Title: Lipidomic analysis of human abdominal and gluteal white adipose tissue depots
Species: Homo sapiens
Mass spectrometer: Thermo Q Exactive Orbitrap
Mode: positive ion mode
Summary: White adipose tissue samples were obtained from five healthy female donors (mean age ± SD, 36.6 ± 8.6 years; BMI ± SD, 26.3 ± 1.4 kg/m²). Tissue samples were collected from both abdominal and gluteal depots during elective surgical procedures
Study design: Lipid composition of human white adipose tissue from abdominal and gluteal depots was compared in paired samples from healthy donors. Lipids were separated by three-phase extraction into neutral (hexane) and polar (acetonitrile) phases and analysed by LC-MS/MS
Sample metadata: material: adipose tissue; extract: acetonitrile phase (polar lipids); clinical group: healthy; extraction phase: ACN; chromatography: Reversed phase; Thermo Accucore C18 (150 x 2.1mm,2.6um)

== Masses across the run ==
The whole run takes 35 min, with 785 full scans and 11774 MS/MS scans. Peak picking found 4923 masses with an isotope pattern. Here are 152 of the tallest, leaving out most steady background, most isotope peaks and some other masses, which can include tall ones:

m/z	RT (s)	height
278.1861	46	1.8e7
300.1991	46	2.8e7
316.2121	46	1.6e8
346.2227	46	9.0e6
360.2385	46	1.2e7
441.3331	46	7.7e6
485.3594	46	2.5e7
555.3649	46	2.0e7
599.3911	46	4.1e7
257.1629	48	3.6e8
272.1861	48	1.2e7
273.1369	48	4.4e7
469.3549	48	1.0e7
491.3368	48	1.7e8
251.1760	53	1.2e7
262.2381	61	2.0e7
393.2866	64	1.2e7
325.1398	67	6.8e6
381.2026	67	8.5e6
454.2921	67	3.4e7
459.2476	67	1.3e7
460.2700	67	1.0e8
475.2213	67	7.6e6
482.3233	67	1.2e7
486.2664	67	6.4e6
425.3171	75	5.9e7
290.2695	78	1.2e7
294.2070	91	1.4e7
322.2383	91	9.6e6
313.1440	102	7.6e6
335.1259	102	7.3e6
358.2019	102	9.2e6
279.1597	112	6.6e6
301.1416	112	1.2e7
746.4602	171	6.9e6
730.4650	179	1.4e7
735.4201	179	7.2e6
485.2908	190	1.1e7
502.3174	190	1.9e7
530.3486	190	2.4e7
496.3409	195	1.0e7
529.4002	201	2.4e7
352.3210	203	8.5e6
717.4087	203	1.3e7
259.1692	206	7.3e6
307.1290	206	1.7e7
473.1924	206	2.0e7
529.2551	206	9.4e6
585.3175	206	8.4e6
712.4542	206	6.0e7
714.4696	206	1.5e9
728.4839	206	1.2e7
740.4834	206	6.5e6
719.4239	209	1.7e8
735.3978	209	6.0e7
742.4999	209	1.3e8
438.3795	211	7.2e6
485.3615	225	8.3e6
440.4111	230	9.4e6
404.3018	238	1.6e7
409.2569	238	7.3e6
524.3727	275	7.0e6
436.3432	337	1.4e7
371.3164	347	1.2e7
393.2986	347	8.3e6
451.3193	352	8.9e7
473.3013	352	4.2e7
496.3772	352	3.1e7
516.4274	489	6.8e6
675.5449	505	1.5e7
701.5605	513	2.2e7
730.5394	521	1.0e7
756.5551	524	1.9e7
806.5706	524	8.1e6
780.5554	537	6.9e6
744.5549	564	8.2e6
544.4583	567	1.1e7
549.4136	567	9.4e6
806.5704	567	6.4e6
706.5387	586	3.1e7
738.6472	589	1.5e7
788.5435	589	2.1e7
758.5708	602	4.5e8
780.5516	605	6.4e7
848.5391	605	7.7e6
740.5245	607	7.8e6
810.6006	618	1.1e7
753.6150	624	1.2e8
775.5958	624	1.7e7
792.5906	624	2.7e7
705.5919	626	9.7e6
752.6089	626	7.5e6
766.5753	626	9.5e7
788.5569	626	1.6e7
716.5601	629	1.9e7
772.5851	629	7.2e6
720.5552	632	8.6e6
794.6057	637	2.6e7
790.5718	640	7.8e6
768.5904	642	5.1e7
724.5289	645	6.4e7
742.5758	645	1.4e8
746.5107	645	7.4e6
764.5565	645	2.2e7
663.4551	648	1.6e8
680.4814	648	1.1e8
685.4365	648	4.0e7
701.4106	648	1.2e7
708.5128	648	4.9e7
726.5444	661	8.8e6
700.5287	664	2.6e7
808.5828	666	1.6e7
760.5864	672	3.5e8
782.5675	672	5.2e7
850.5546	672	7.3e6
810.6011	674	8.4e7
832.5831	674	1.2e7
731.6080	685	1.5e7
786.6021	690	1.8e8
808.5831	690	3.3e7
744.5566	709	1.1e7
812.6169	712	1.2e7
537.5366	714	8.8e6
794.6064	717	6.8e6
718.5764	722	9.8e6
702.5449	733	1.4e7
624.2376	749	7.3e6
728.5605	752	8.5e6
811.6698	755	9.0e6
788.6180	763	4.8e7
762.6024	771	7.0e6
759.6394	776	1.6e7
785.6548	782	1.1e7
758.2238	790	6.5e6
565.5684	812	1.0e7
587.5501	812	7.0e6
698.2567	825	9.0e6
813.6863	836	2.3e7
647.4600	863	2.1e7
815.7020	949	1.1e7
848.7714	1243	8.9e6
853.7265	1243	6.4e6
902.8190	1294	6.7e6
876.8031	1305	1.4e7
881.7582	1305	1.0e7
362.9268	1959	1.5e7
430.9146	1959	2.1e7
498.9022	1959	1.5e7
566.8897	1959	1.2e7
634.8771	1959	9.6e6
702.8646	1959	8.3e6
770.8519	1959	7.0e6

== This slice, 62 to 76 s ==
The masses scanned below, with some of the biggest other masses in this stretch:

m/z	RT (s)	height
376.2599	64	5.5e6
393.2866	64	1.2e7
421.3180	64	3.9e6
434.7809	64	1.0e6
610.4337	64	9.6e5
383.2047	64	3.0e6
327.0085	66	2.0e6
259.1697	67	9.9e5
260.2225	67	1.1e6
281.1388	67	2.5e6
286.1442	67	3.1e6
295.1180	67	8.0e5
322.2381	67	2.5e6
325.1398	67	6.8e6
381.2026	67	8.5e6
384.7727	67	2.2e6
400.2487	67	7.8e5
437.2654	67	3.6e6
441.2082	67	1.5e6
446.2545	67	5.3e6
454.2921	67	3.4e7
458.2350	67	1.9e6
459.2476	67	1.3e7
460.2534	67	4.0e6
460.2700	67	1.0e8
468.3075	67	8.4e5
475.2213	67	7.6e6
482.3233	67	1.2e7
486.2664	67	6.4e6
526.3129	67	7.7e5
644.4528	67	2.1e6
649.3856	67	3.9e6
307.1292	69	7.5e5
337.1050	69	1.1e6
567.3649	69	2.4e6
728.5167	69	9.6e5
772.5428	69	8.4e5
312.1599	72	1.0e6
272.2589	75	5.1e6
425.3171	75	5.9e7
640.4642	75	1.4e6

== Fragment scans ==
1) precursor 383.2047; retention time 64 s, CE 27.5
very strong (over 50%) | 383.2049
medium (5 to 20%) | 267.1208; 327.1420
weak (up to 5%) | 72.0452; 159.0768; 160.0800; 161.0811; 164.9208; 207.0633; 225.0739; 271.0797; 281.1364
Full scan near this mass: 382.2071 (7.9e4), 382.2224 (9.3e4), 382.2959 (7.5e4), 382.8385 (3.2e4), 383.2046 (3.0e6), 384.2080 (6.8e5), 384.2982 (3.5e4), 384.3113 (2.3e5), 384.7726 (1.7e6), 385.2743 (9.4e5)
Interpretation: Likely Tributyl citrate, CCCCOC(=O)CC(O)(CC(=O)OCCCC)C(=O)OCCCC (C18H32O7, [M+Na]+). (p = 0.87). Likely class: Carboxylic acids and derivatives.
Candidates for C18H32O7 [M+Na]+, with the chance of each: Tributyl citrate, CCCCOC(=O)CC(O)(CC(=O)OCCCC)C(=O)OCCCC (0.87) | tris(2-methylpropyl) 2-hydroxypropane-1,2,3-tricarboxylate, CC(C)COC(=O)CC(O)(CC(=O)OCC(C)C)C(=O)OCC(C)C (0.06) | something else (0.07)
Assigned peaks: m/z 383.2049 precursor | m/z 327.1420 C14H24NaO7+ loss of C4H8 | m/z 281.1364 C13H22NaO5+ loss of C5H10O2 | m/z 271.0797 C10H16NaO7+ loss of C8H16 | m/z 267.1208 C12H20NaO5+ loss of C6H12O2 | m/z 225.0739 C9H14NaO5+ loss of C9H18O2 | m/z 207.0633 C9H12NaO4+ loss of C9H20O3 | m/z 161.0811 C7H13O4+

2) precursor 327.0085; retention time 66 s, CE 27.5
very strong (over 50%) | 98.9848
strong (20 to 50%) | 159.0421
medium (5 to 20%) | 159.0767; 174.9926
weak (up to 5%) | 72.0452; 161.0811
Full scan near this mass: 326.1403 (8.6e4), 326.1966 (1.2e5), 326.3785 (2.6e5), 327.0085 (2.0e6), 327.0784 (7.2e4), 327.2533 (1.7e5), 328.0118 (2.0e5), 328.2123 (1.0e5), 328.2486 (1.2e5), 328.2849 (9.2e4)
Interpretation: Best ion formula, uncertain: C9H19Cl3O4P+.

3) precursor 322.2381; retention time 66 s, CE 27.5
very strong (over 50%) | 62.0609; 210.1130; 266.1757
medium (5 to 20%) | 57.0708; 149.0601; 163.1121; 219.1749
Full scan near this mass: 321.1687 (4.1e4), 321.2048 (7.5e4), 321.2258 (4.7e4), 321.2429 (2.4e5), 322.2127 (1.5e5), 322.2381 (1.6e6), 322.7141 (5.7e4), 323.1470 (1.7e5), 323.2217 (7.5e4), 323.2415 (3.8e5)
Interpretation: Tentatively CC(C)(C)c1cc(CCC(=O)NCCO)cc(C(C)(C)C)c1O or a related isomer (C19H31NO3, [M+H]+). (p = 0.51).
Candidates for C19H31NO3 [M+H]+, with the chance of each: CC(C)(C)c1cc(CCC(=O)NCCO)cc(C(C)(C)C)c1O (0.40) | CC(C)(C)c1cc(CCC(=O)OCCN)cc(C(C)(C)C)c1O (in silico) (0.05) | something else (0.55)
Assigned peaks: m/z 266.1757 C15H24NO3+ loss of C4H8 | m/z 219.1749 C15H23O+ loss of C4H9NO2 | m/z 210.1130 C11H16NO3+ loss of C8H16 | m/z 163.1121 C11H15O+ loss of C8H17NO2 | m/z 149.0601 C9H9O2+ loss of C10H23NO | m/z 62.0609 C2H8NO+ | m/z 57.0708 C4H9+

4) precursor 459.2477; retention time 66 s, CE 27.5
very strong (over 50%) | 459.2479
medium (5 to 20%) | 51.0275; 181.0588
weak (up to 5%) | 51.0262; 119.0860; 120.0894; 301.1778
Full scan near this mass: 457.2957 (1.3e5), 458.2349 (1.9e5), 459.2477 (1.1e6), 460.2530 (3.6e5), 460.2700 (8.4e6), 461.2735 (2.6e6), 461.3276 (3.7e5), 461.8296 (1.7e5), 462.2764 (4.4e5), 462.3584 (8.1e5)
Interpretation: Likely formula C23H36N2O6 ([M+Na]+, ion C23H36N2NaO6+). (p = 0.78).
Assigned peaks: m/z 459.2479 precursor | m/z 301.1778 C17H26NaO3+ loss of C6H10N2O3 | m/z 181.0588 C6H10N2NaO3+ | m/z 119.0860 C9H11+

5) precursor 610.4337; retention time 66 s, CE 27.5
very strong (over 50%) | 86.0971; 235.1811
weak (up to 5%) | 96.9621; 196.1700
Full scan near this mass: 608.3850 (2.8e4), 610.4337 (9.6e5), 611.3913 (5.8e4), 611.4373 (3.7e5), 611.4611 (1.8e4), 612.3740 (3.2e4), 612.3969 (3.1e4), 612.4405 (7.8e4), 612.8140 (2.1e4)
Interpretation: Small ions: 86.0971 C5H12N+. Commonly read as 86.0971 (leucine or isoleucine immonium), though other structures fit. No formula scored well. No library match.

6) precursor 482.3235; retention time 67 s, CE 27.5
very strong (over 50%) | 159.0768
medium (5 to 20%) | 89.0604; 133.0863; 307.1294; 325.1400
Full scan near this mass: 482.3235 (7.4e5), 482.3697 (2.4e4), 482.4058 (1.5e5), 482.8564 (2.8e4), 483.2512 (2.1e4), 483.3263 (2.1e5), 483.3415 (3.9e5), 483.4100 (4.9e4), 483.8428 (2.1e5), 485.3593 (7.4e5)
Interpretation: Ranked ion formulas (unconfirmed): C25H44N3O6+ 0.85. If right, neutral C25H43N3O6, [M+H]+. If C25H44N3O6+: fragments: 325.1400 C15H21N2O6+, 159.0768 C6H11N2O3+. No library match.

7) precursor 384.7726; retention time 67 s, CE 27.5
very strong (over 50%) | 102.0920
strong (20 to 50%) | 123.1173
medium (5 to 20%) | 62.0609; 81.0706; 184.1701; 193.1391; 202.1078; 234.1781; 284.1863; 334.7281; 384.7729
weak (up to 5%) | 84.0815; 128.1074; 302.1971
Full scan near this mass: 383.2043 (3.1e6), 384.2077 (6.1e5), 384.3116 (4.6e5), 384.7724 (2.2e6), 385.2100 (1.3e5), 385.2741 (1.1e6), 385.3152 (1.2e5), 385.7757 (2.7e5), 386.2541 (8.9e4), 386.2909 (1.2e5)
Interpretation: Likely multiply charged ion. This ion alone may not settle the call. (p = 0.90)

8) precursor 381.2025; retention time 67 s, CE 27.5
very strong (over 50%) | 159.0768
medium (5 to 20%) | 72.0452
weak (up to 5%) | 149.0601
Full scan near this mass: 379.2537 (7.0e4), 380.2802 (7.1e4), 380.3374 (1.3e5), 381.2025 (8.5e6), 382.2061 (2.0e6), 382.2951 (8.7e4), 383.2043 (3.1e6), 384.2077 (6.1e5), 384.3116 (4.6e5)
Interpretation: Likely formula C19H28N2O6 ([M+H]+, ion C19H29N2O6+). (p = 0.77).
Assigned peaks: m/z 159.0768 C6H11N2O3+ | m/z 149.0601 C9H9O2+ | m/z 72.0452 C3H6NO+

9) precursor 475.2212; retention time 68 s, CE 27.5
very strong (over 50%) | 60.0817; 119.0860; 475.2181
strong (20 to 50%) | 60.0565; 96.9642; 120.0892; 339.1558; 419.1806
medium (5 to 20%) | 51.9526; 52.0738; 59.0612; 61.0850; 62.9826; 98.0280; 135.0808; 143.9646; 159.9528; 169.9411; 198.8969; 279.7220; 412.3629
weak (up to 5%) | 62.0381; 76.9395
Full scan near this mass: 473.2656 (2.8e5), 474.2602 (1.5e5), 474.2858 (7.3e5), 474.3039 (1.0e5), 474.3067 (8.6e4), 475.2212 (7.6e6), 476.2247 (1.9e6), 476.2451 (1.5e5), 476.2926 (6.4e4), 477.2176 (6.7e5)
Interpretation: Appears at about the same time as scan 4, and the two masses fit one molecule, C23H36N2O6, as [M+Na]+ there and [M+K]+ here. From this scan alone: Small ions: 135.0808 C9H11O+, 119.0860 C9H11+. No formula scored well. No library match.

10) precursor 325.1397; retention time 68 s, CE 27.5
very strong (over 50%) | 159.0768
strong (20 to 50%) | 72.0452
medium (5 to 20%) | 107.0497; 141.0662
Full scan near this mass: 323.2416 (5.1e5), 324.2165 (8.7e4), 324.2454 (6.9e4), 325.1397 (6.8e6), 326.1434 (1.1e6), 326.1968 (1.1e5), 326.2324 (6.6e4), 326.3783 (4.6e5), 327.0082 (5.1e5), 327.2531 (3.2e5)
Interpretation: Likely formula C15H20N2O6 ([M+H]+, ion C15H21N2O6+). (p = 0.85).
Assigned peaks: m/z 159.0768 C6H11N2O3+ loss of C9H10O3 | m/z 141.0662 C6H9N2O2+ loss of C9H12O4 | m/z 107.0497 C7H7O+ | m/z 72.0452 C3H6NO+

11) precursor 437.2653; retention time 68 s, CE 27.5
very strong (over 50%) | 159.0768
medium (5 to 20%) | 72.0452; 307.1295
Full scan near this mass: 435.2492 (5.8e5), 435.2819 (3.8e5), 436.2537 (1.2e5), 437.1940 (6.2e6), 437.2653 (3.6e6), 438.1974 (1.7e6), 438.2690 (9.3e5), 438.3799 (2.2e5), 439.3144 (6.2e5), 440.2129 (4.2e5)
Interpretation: Elutes with scan 4, and the two masses fit one molecule, C23H36N2O6, as [M+Na]+ there and [M+H]+ here. The ion is then C23H37N2O6+.
Candidates for C23H36N2O6 [M+H]+, with the chance of each: CC(C)(C)c1cc(CCC(=O)OCCNC(=O)C(=O)NCCO)cc(C(C)(C)C)c1O (in silico) (0.20) | something else (0.80)
Assigned peaks: m/z 307.1295 C15H19N2O5+ loss of C8H18O | m/z 159.0768 C6H11N2O3+ | m/z 72.0452 C3H6NO+

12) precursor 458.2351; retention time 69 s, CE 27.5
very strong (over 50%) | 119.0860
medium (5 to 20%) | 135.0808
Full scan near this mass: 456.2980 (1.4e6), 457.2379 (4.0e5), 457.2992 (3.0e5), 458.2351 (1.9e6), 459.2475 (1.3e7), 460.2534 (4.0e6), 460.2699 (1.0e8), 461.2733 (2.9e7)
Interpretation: Small ions: 135.0808 C9H11O+, 119.0860 C9H11+. Ranked ion formulas (unconfirmed): C17H36N3O11+ 0.13. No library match.

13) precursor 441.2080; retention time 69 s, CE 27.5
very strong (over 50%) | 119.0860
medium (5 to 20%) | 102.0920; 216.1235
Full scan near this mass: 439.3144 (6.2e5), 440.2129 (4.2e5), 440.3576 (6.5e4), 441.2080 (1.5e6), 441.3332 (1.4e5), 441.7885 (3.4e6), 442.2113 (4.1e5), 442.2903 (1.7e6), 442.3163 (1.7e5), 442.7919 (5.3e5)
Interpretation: Small ions: 119.0860 C9H11+, 102.0920 C5H12NO+. Ranked ion formulas (unconfirmed): C17H33N2O11+ 0.27. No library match.

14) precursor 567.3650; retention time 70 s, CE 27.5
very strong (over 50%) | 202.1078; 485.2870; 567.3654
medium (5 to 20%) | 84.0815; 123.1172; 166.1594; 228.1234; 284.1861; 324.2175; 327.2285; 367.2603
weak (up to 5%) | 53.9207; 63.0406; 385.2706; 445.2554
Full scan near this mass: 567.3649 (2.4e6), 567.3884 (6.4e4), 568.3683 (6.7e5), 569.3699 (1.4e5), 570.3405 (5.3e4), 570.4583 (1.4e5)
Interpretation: Likely formula C30H50N2O8 ([M+H]+, ion C30H51N2O8+). (p = 0.74).
Assigned peaks: m/z 567.3654 precursor | m/z 485.2870 C24H41N2O8+ loss of C6H10 | m/z 445.2554 C21H37N2O8+ loss of C9H14 | m/z 385.2706 C20H37N2O5+ loss of C10H14O3 | m/z 367.2603 C20H35N2O4+ | m/z 327.2285 C17H31N2O4+ | m/z 324.2175 C18H30NO4+ | m/z 284.1861 C15H26NO4+ | m/z 228.1234 C11H18NO4+ | m/z 202.1078 C9H16NO4+ | m/z 166.1594 C11H20N+ | m/z 123.1172 C9H15+ | m/z 84.0815 C5H10N+

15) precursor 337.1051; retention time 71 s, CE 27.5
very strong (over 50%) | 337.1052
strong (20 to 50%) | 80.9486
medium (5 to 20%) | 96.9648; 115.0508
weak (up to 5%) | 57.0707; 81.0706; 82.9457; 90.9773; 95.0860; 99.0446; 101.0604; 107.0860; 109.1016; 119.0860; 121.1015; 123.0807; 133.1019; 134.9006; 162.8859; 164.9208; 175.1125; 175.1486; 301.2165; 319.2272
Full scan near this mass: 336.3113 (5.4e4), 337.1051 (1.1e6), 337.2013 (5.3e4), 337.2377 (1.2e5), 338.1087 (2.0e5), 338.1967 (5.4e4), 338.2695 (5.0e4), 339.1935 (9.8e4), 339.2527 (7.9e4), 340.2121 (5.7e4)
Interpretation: Best ion formula, uncertain: C18H18NaO5+. This spectrum alone may not be enough to confirm it.

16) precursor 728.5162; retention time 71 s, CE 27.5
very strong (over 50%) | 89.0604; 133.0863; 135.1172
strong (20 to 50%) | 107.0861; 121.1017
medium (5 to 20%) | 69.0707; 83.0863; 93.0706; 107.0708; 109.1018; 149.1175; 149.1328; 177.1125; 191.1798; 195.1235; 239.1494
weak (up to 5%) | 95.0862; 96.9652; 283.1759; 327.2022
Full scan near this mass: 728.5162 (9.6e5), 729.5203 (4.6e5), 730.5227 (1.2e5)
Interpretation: Best ion formula, uncertain: C36H74NO13+. This spectrum alone may not be enough to confirm it. (p = 0.81).
Candidates for C36H70O13 [M+NH4]+, with the chance of each: CCCCCCCCCC(=O)OCCOCCOCCOCCOCCOCCOCCOCCOCCOCCOC(=O)CCCCC (0.12) | CCCCC(CC)C(=O)OCCOCCOCCOCCOCCOCCOCCOCCOCCOCCOC(=O)C(CC)CCCC (0.08) | CCCCCCCC(=O)OCCOCCOCCOCCOCCOCCOCCOCCOCCOCCOC(=O)C(CC)CCCC (0.04) | something else (0.76)
Assigned peaks: m/z 327.2022 C14H31O8+ | m/z 283.1759 C12H27O7+ | m/z 239.1494 C10H23O6+ | m/z 195.1235 C8H19O5+ | m/z 191.1798 C14H23+ | m/z 177.1125 C8H17O4+ | m/z 149.1328 C11H17+ | m/z 149.1175 C7H17O3+ | m/z 135.1172 C10H15+ | m/z 133.0863 C6H13O3+ | m/z 121.1017 C9H13+ | m/z 109.1018 C8H13+ | m/z 107.0861 C8H11+ | m/z 107.0708 C4H11O3+ | m/z 95.0862 C7H11+ | m/z 93.0706 C7H9+ | m/z 89.0604 C4H9O2+ | m/z 83.0863 C6H11+ | m/z 69.0707 C5H9+

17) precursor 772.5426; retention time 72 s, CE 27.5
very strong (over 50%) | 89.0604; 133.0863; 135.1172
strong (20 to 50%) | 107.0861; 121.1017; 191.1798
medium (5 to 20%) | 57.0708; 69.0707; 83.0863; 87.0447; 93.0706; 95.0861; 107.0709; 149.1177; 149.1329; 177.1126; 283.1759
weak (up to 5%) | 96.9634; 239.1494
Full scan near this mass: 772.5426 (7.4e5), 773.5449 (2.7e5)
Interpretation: Best ion formula, uncertain: C38H78NO14+. This spectrum alone may not be enough to confirm it. (p = 0.80).
Assigned peaks: m/z 283.1759 C12H27O7+ | m/z 239.1494 C10H23O6+ | m/z 191.1798 C14H23+ | m/z 177.1126 C8H17O4+ | m/z 149.1329 C11H17+ | m/z 149.1177 C7H17O3+ | m/z 135.1172 C10H15+ | m/z 133.0863 C6H13O3+ | m/z 121.1017 C9H13+ | m/z 107.0861 C8H11+ | m/z 107.0709 C4H11O3+ | m/z 95.0861 C7H11+ | m/z 93.0706 C7H9+ | m/z 89.0604 C4H9O2+ | m/z 87.0447 C4H7O2+ | m/z 83.0863 C6H11+ | m/z 69.0707 C5H9+ | m/z 57.0708 C4H9+

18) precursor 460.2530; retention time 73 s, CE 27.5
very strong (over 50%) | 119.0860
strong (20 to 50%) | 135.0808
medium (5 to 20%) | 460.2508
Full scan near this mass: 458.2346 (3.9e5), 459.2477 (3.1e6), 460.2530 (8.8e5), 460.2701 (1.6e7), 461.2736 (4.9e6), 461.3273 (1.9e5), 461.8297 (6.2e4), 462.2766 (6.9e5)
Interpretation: Small ions: 135.0808 C9H11O+, 119.0860 C9H11+. Ranked ion formulas (unconfirmed): C20H39NNaO9+ 0.37; C26H38NO4S+ 0.18. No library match. The spectrum may be mixed.

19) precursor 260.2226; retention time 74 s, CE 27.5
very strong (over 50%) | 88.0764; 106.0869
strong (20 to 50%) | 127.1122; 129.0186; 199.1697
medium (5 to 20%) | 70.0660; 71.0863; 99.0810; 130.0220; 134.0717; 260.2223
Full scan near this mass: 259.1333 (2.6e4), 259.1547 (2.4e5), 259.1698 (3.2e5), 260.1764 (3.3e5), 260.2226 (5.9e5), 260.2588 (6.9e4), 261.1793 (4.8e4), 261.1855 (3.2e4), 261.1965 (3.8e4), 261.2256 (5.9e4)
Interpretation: Likely N,N-bis(2-hydroxyethyl)decanamide, CCCCCCCCCC(=O)N(CCO)CCO (C14H29NO3, [M+H]+). (p = 0.74). Likely class: Fatty Acyls.
Candidates for C14H29NO3 [M+H]+, with the chance of each: N,N-bis(2-hydroxyethyl)decanamide, CCCCCCCCCC(=O)N(CCO)CCO (0.74) | something else (0.26)
Assigned peaks: m/z 260.2223 precursor | m/z 199.1697 C12H23O2+ loss of C2H7NO | m/z 127.1122 C8H15O+ loss of C6H15NO2 | m/z 106.0869 C4H12NO2+ loss of C10H18O | m/z 99.0810 C6H11O+ loss of C8H19NO2 | m/z 88.0764 C4H10NO+ loss of C10H20O2 | m/z 71.0863 C5H11+ loss of C9H19NO3 | m/z 70.0660 C4H8N+ loss of C10H22O3

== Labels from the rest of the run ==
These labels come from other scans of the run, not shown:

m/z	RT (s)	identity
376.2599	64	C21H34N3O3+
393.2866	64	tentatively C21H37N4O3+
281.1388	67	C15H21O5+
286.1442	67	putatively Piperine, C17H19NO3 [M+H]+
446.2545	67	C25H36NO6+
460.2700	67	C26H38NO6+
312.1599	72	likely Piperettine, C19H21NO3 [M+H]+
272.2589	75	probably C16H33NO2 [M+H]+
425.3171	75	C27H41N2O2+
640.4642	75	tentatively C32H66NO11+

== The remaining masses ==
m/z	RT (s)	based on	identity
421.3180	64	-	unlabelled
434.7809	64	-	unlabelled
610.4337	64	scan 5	unlabelled
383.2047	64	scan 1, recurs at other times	likely Tributyl citrate, C18H32O7 [M+Na]+, usually a lab contaminant (perhaps background, or a peak's tail)
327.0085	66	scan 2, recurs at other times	tentatively C9H19Cl3O4P+ (perhaps background, or a peak's tail)
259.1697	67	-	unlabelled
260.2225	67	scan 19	likely N,N-bis(2-hydroxyethyl)decanamide, C14H29NO3 [M+H]+, usually a lab contaminant
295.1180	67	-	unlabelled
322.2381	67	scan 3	tentatively CC(C)(C)c1cc(CCC(=O)NCCO)cc(C(C)(C)C)c1O or an isomer, C19H31NO3 [M+H]+, usually a lab contaminant
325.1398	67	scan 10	probably C15H20N2O6 [M+H]+
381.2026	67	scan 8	probably C19H28N2O6 [M+H]+
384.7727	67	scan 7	probably a multiply charged ion
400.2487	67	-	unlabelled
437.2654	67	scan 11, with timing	probably [M+H]+ of the molecule that gives 459.2476 (C23H36N2O6)
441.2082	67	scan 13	unlabelled
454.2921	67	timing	probably [M+NH4]+ of the molecule that gives 459.2476 (C23H36N2O6)
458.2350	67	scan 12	unlabelled
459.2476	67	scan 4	probably C23H36N2O6 [M+Na]+
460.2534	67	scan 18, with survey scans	probably an isotope peak of 459.2476
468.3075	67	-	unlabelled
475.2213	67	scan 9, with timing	probably [M+K]+ of the molecule that gives 459.2476 (C23H36N2O6)
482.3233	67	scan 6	unlabelled
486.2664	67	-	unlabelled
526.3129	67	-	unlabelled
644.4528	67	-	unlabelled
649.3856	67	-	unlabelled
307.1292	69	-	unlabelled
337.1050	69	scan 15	tentatively C18H18NaO5+
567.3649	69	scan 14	probably C30H50N2O8 [M+H]+
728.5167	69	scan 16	tentatively C36H74NO13+
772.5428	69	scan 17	tentatively C38H78NO14+

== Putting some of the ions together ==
- At 67 s, 4 masses probably come from one molecule, C23H36N2O6: 459.2476 [M+Na]+, 437.2654 [M+H]+, 454.2921 [M+NH4]+ and 475.2213 [M+K]+.